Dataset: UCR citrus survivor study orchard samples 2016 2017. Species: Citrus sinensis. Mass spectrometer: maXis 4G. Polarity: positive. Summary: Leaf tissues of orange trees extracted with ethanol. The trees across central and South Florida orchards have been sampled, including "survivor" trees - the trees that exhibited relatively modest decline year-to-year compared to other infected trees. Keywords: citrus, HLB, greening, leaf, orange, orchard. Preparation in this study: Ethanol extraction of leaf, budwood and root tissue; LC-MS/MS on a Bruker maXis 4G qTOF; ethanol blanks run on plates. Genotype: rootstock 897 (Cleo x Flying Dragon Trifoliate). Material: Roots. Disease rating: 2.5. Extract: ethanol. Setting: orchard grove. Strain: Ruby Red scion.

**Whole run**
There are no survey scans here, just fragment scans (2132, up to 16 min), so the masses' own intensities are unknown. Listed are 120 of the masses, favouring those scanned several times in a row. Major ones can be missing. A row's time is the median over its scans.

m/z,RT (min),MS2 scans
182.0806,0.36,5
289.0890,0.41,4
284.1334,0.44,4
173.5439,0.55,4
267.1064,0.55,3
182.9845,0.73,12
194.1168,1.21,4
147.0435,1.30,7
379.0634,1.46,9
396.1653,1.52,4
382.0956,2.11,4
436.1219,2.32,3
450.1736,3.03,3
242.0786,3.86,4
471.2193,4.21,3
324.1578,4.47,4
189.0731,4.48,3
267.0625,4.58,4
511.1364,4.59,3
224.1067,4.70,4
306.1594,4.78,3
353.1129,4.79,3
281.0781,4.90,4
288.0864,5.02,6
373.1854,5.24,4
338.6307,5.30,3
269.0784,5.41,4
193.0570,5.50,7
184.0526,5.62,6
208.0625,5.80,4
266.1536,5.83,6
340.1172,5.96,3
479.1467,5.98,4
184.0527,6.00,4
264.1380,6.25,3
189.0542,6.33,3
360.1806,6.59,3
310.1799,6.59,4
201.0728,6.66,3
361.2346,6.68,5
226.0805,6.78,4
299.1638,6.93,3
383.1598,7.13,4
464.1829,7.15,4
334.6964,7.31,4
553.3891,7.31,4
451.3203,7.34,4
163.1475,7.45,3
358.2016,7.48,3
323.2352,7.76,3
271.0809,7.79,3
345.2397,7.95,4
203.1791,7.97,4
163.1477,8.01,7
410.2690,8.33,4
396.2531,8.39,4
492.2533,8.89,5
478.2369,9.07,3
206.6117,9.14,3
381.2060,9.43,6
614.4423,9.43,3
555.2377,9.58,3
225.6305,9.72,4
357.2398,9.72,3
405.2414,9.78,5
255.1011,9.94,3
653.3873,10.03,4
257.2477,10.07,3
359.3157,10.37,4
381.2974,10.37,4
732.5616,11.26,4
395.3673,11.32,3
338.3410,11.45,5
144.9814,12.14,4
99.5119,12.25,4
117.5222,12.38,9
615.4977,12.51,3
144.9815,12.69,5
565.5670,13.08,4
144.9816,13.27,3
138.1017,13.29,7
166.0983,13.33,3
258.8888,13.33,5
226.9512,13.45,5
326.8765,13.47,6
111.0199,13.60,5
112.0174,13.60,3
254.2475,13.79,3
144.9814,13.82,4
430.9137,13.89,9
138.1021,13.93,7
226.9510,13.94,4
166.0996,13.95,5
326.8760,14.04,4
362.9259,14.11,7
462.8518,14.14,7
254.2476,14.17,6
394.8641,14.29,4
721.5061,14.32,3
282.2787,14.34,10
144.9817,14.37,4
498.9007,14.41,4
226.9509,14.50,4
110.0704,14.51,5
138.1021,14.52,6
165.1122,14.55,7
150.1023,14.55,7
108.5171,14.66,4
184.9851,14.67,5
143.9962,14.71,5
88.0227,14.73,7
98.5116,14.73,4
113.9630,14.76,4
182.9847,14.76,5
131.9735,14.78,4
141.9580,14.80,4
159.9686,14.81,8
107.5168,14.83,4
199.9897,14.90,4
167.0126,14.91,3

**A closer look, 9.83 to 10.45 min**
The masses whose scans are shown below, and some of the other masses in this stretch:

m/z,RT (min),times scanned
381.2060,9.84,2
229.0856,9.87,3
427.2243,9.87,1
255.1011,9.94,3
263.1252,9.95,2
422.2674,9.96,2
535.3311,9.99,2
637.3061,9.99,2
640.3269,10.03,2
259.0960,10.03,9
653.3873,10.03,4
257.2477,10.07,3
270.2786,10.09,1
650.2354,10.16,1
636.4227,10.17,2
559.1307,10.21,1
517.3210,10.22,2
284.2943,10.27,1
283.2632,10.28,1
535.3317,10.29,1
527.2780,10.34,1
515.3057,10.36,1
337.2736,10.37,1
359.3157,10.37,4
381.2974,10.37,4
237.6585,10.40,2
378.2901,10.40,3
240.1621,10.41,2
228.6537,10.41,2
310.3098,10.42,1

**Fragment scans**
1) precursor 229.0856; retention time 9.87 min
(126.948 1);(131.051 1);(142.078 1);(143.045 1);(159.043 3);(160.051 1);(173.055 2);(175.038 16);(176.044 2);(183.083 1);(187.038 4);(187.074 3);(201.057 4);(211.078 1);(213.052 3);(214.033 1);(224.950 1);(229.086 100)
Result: Ion formula C14H13O3+; adduct and structure open. Estimated probability 1.00.
Peaks: 229.086: C14H13O3+ (precursor); 213.052: C13H9O3+ (loss of CH4); 187.074: C12H11O2+ (loss of C2H2O); 187.038: C11H7O3+ (loss of C3H6); 175.038: C10H7O3+ (loss of C4H6); 159.043: C10H7O2+ (loss of C4H6O)
Possible structures (probability): 0.09 Marmesin, CC(C)(O)C1Cc2cc3ccc(=O)oc3cc2O1 as [M+H-H2O]+; 0.05 2,2-dimethylpyrano[2,3-b]chromen-5-one, CC1(C)C=Cc2c(oc3ccccc3c2=O)O1 as [M+H]+; 0.04 Aegelinol, CC1(C)Oc2cc3oc(=O)ccc3cc2CC1O as [M+H-H2O]+; 0.04 angenomalin, C=C(C)C1Cc2c(ccc3ccc(=O)oc23)O1 as [M+H]+; 0.78 none of these

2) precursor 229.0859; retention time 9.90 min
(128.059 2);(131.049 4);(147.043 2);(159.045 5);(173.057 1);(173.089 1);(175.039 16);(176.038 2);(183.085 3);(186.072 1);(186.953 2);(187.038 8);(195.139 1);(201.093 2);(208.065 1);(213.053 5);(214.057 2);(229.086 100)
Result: Ion formula C14H13O3+; adduct and structure open. Estimated probability 0.99. Likely class: Coumarins and derivatives.
Peaks: 229.086: C14H13O3+ (precursor); 213.053: C13H9O3+ (loss of CH4); 187.038: C11H7O3+ (loss of C3H6); 175.039: C10H7O3+ (loss of C4H6); 173.057: C11H9O2+ (loss of C3H4O); 147.043: C9H7O2+ (loss of C5H6O); 131.049: C9H7O+ (loss of C5H6O2)

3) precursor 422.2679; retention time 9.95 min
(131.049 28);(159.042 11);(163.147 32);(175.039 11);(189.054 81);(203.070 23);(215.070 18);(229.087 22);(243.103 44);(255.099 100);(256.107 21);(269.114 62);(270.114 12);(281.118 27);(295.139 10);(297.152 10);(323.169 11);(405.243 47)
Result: Ranked ion formulas (unconfirmed): C27H36NO3+ 0.78. Assuming C27H36NO3+: peaks explained: 405.243 C27H33O3+, 281.118 C18H17O3+, 269.114 C17H17O3+, 255.099 C16H15O3+, 215.070 C13H11O3+, 203.070 C12H11O3+, 189.054 C11H9O3+, 175.039 C10H7O3+, 163.147 C12H19+, 159.042 C10H7O2+, 131.049 C9H7O+. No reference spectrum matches.

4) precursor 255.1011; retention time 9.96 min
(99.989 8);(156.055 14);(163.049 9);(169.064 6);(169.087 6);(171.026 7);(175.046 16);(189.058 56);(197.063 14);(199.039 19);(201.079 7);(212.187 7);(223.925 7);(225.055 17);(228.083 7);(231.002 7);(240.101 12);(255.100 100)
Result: Ion formula probably C16H15O3+.

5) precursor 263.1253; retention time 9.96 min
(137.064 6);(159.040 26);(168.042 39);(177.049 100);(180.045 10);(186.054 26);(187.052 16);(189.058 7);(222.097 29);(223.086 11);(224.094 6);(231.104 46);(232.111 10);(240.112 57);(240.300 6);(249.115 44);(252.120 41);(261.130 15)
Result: Ion formula probably C15H19O4+. This ion alone may not settle the call. Some main peaks are unassigned, so the spectrum may be mixed.

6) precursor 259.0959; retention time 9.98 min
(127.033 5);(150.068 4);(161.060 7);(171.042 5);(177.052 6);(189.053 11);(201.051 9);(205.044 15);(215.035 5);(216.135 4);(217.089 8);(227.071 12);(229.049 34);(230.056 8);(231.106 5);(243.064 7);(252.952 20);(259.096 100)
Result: Ion formula C15H15O4+; adduct and structure open. Estimated probability 1.00.
Peaks: 259.096: C15H15O4+ (precursor); 243.064: C14H11O4+ (loss of CH4); 229.049: C13H9O4+ (loss of C2H6); 227.071: C14H11O3+ (loss of CH4O); 189.053: C11H9O3+ (loss of C4H6O); 177.052: C10H9O3+ (loss of C5H6O); 171.042: C11H7O2+ (loss of C4H8O2); 161.060: C10H9O2+ (loss of C5H6O2)
Possible structures for C15H14O4 [M+H]+ (probability): 0.10 Xanthoxyletin, COc1c2c(cc3oc(=O)ccc13)OC(C)(C)C=C2; 0.05 Luvangetin, COc1c2c(cc3ccc(=O)oc13)C=CC(C)(C)O2; 0.05 Alloxanthoxyletin, COc1cc2oc(=O)ccc2c2c1C=CC(C)(C)O2; 0.80 none of these

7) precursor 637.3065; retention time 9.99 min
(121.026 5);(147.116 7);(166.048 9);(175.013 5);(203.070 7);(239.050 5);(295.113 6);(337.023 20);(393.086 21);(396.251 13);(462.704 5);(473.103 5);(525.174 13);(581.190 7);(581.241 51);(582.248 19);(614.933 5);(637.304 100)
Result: Ion formula probably C23H46N6NaO13+. A better scan would help confirm this. Estimated probability 0.70.
Peaks: 637.304: C23H46N6NaO13+ (precursor); 581.241: C19H38N6NaO13+ (loss of C4H8); 525.174: C15H30N6NaO13+; 396.251: C20H34N3O5+; 203.070: C12H11O3+; 166.048: C8H8NO3+; 147.116: C11H15+
Possible structures for C23H46N6O13 [M+Na]+ (probability): 0.16 Neomycin, NCC1OC(OC2C(CO)OC(OC3C(O)C(N)CC(N)C3OC3OC(CN)C(O)C(O)C3N)C2O)C(N)C(O)C1O; 0.84 none of these

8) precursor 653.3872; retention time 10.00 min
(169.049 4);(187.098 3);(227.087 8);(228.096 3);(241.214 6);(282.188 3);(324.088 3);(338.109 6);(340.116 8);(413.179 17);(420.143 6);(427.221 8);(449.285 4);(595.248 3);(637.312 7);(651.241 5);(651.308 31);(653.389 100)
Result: Ion formula C33H58NaO11+; adduct and structure open. A better scan would help confirm this.

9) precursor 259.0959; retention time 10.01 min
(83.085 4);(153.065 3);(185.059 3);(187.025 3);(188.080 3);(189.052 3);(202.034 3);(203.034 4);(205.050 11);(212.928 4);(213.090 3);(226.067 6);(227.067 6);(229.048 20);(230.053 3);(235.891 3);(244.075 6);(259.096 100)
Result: Ion formula C15H15O4+; adduct and structure open.

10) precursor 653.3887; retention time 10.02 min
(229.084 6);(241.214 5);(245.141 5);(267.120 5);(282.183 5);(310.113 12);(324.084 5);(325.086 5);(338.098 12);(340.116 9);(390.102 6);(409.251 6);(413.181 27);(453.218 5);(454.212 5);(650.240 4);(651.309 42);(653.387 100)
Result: Ion C33H58NaO11+, likely [M+Na]+ of C33H58O11; structure open. A better scan would help confirm this. Estimated probability 0.82.
Peaks: 653.387: C33H58NaO11+ (precursor); 413.181: C20H29O9+; 409.251: C21H38NaO6+; 241.214: C15H29O2+; 229.084: C14H13O3+

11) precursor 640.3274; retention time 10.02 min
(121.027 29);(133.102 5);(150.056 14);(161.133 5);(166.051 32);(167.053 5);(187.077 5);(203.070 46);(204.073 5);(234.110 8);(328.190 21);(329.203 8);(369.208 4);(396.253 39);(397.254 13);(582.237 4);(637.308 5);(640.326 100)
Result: Low-mass fragments fit 161.133 C12H17+. Formula: undetermined. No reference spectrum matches.

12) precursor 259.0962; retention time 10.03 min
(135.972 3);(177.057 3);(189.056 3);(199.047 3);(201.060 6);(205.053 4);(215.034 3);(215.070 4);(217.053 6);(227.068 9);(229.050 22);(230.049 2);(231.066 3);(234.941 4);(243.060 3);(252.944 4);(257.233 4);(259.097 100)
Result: Tentatively Xanthoxyletin, COc1c2c(cc3oc(=O)ccc13)OC(C)(C)C=C2 or a related isomer (C15H14O4, [M+H]+).

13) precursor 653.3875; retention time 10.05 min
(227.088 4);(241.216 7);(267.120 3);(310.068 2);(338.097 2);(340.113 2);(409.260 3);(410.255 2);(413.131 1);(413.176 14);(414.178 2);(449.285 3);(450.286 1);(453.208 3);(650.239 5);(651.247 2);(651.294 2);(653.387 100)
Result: Ion C33H58NaO11+, likely [M+Na]+ of C33H58O11; structure open. A better scan would help confirm this. Estimated probability 0.85.
Peaks: 653.387: C33H58NaO11+ (precursor); 453.208: C21H34NaO9+; 409.260: C23H37O6+; 241.216: C15H29O2+; 227.088: C9H16NaO5+

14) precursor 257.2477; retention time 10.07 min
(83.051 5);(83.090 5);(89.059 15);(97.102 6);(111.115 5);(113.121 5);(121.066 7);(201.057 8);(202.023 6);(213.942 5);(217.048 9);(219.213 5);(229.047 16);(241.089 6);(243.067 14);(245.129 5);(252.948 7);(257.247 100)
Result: Ion formula probably C16H33O2+.

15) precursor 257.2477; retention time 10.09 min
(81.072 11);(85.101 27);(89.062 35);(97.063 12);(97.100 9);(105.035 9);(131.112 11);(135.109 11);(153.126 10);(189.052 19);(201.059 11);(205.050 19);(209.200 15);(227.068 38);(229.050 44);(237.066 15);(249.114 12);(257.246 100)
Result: Ion formula probably C16H33O2+. Some main peaks are unassigned, so the spectrum may be mixed.

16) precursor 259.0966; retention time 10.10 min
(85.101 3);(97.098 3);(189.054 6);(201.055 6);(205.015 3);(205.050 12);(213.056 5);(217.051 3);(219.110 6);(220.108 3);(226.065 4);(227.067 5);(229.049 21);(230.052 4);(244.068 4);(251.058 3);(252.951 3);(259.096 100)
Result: Ion formula C15H15O4+; adduct and structure open.

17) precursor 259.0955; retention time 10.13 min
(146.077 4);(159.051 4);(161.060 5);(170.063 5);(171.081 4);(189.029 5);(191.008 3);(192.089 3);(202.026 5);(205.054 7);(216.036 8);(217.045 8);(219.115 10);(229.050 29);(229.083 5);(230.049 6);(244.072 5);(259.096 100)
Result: Ion formula probably C15H15O4+.

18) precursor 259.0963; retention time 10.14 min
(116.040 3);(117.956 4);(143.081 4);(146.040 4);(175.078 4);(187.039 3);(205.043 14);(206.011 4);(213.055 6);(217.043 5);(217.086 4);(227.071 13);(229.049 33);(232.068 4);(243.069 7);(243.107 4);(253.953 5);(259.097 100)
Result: Ion formula C15H15O4+; adduct and structure open. Estimated probability 1.00. Likely class: Coumarins and derivatives.
Peaks: 259.097: C15H15O4+ (precursor); 229.049: C13H9O4+ (loss of C2H6); 227.071: C14H11O3+ (loss of CH4O); 217.086: C13H13O3+ (loss of C2H2O); 213.055: C13H9O3+ (loss of C2H6O); 187.039: C11H7O3+ (loss of C4H8O)
Possible structures for C15H14O4 [M+H]+ (probability): 0.18 Xanthoxyletin, COc1c2c(cc3oc(=O)ccc13)OC(C)(C)C=C2; 0.07 5-Methoxyseselin, COc1cc2c(c3oc(=O)ccc13)C=CC(C)(C)O2; 0.75 none of these

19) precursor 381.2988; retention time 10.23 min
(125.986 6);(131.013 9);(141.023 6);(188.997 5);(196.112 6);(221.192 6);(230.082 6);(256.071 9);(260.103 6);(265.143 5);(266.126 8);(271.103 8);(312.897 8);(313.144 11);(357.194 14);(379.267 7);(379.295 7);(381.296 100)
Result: Ion formula probably C23H41O4+. A better scan would help confirm this.

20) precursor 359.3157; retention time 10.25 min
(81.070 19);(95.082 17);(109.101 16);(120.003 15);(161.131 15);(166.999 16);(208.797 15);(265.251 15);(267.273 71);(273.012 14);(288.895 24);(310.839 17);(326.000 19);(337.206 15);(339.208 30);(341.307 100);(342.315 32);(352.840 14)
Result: Ion formula C21H43O4+; adduct and structure open. Some main peaks are unassigned, so the spectrum may be mixed.

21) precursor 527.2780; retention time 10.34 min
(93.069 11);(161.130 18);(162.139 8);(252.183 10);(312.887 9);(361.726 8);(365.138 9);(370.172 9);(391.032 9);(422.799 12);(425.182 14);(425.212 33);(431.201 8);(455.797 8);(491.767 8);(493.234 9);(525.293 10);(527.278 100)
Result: Ranked ion formulas (unconfirmed): C30H40KN4O2+ 0.64. Top candidate: [M+K]+ of C30H40N4O2. Assuming C30H40KN4O2+: fragment formulas: 493.234 C29H34KN4O+, 425.212 C25H30KN4+, 425.182 C27H30KO2+, 252.183 C12H27KN3+, 161.130 C12H17+, 93.069 C7H9+. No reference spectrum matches.

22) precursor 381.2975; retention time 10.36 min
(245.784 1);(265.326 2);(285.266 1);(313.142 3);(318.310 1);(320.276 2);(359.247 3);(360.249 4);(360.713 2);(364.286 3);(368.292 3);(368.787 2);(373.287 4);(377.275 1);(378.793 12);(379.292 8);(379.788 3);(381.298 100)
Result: Ion formula C21H42NaO4+; adduct and structure open. This ion alone may not settle the call.

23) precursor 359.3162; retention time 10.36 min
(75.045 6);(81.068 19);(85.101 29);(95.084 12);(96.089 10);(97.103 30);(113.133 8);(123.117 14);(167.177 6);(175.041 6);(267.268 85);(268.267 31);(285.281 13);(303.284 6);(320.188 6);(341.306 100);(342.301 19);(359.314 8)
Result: Tentatively the lipid MG 18:0 (C21H42O4, [M+H]+). Estimated probability 0.70.
Peaks: 359.314: C21H43O4+ (precursor); 341.306: C21H41O3+ (loss of H2O); 267.268: C18H35O+ (loss of C3H8O3); 167.177: C12H23+; 123.117: C9H15+; 113.133: C8H17+; 95.084: C7H11+; 85.101: C6H13+; 81.068: C6H9+; 75.045: C3H7O2+

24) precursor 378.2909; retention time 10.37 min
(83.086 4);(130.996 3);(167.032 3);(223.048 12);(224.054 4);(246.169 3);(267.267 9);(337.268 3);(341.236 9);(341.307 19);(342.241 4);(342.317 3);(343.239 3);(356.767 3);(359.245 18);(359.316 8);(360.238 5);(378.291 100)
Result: Low-mass fragments fit 83.086 C6H11+. Formula: undetermined. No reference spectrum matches.

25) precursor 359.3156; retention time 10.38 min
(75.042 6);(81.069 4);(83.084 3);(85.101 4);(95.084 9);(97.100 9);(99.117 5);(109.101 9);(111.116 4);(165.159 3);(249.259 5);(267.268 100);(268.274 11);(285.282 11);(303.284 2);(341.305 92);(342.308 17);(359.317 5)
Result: Ion formula C21H43O4+; adduct and structure open. Estimated probability 1.00. Likely class: Glycerolipids.
Peaks: 359.317: C21H43O4+ (precursor); 341.305: C21H41O3+ (loss of H2O); 267.268: C18H35O+ (loss of C3H8O3); 109.101: C8H13+; 99.117: C7H15+; 97.100: C7H13+; 95.084: C7H11+; 85.101: C6H13+; 75.042: C3H7O2+

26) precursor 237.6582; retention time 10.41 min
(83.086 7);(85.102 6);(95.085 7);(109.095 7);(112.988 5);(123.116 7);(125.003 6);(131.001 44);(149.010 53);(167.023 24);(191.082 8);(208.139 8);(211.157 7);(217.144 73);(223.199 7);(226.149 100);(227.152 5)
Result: Formula: undetermined. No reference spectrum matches.

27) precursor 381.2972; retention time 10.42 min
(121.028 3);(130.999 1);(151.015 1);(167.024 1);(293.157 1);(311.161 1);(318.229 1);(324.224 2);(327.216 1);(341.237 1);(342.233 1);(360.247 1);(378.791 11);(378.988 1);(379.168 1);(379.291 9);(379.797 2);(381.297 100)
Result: Elutes with scan 23, and the two masses fit one molecule, C21H42O4, as [M+H]+ there and [M+Na]+ here. The ion is then C21H42NaO4+.

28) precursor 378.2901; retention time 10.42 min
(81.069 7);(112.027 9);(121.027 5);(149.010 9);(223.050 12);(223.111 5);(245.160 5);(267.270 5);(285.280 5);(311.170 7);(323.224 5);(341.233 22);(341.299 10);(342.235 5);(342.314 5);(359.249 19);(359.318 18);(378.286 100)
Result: Mass differences fit HCl to 342.314. Formula: undetermined. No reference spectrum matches.

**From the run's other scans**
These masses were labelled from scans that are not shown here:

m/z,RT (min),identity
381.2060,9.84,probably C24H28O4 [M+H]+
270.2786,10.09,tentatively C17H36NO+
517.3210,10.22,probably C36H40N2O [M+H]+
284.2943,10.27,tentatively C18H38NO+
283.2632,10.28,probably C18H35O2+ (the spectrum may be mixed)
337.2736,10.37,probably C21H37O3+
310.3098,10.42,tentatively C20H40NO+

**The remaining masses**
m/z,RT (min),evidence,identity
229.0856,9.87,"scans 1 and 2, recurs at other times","C14H13O3+ (perhaps background, or a peak's tail)"
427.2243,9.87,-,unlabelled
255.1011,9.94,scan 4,tentatively C16H15O3+
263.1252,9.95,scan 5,tentatively C15H19O4+ (the spectrum may be mixed)
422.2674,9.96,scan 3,unlabelled
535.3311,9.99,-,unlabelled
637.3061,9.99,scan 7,tentatively C23H46N6NaO13+
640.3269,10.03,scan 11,unlabelled
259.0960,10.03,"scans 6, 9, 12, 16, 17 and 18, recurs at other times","tentatively Xanthoxyletin or an isomer, C15H14O4 [M+H]+ (perhaps background, or a peak's tail)"
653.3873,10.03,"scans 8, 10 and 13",probably C33H58O11 [M+Na]+
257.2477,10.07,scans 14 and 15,tentatively C16H33O2+
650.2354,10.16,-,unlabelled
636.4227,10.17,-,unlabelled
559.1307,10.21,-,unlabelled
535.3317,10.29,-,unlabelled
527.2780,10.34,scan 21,unlabelled
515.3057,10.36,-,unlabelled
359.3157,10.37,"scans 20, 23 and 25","tentatively MG 18:0, C21H42O4 [M+H]+"
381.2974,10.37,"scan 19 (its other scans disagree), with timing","tentatively C23H41O4+, though it may just be [M+Na]+ of the molecule that gives 359.3157 (tentatively MG 18:0)"
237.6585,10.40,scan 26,unlabelled
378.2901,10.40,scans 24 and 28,unlabelled
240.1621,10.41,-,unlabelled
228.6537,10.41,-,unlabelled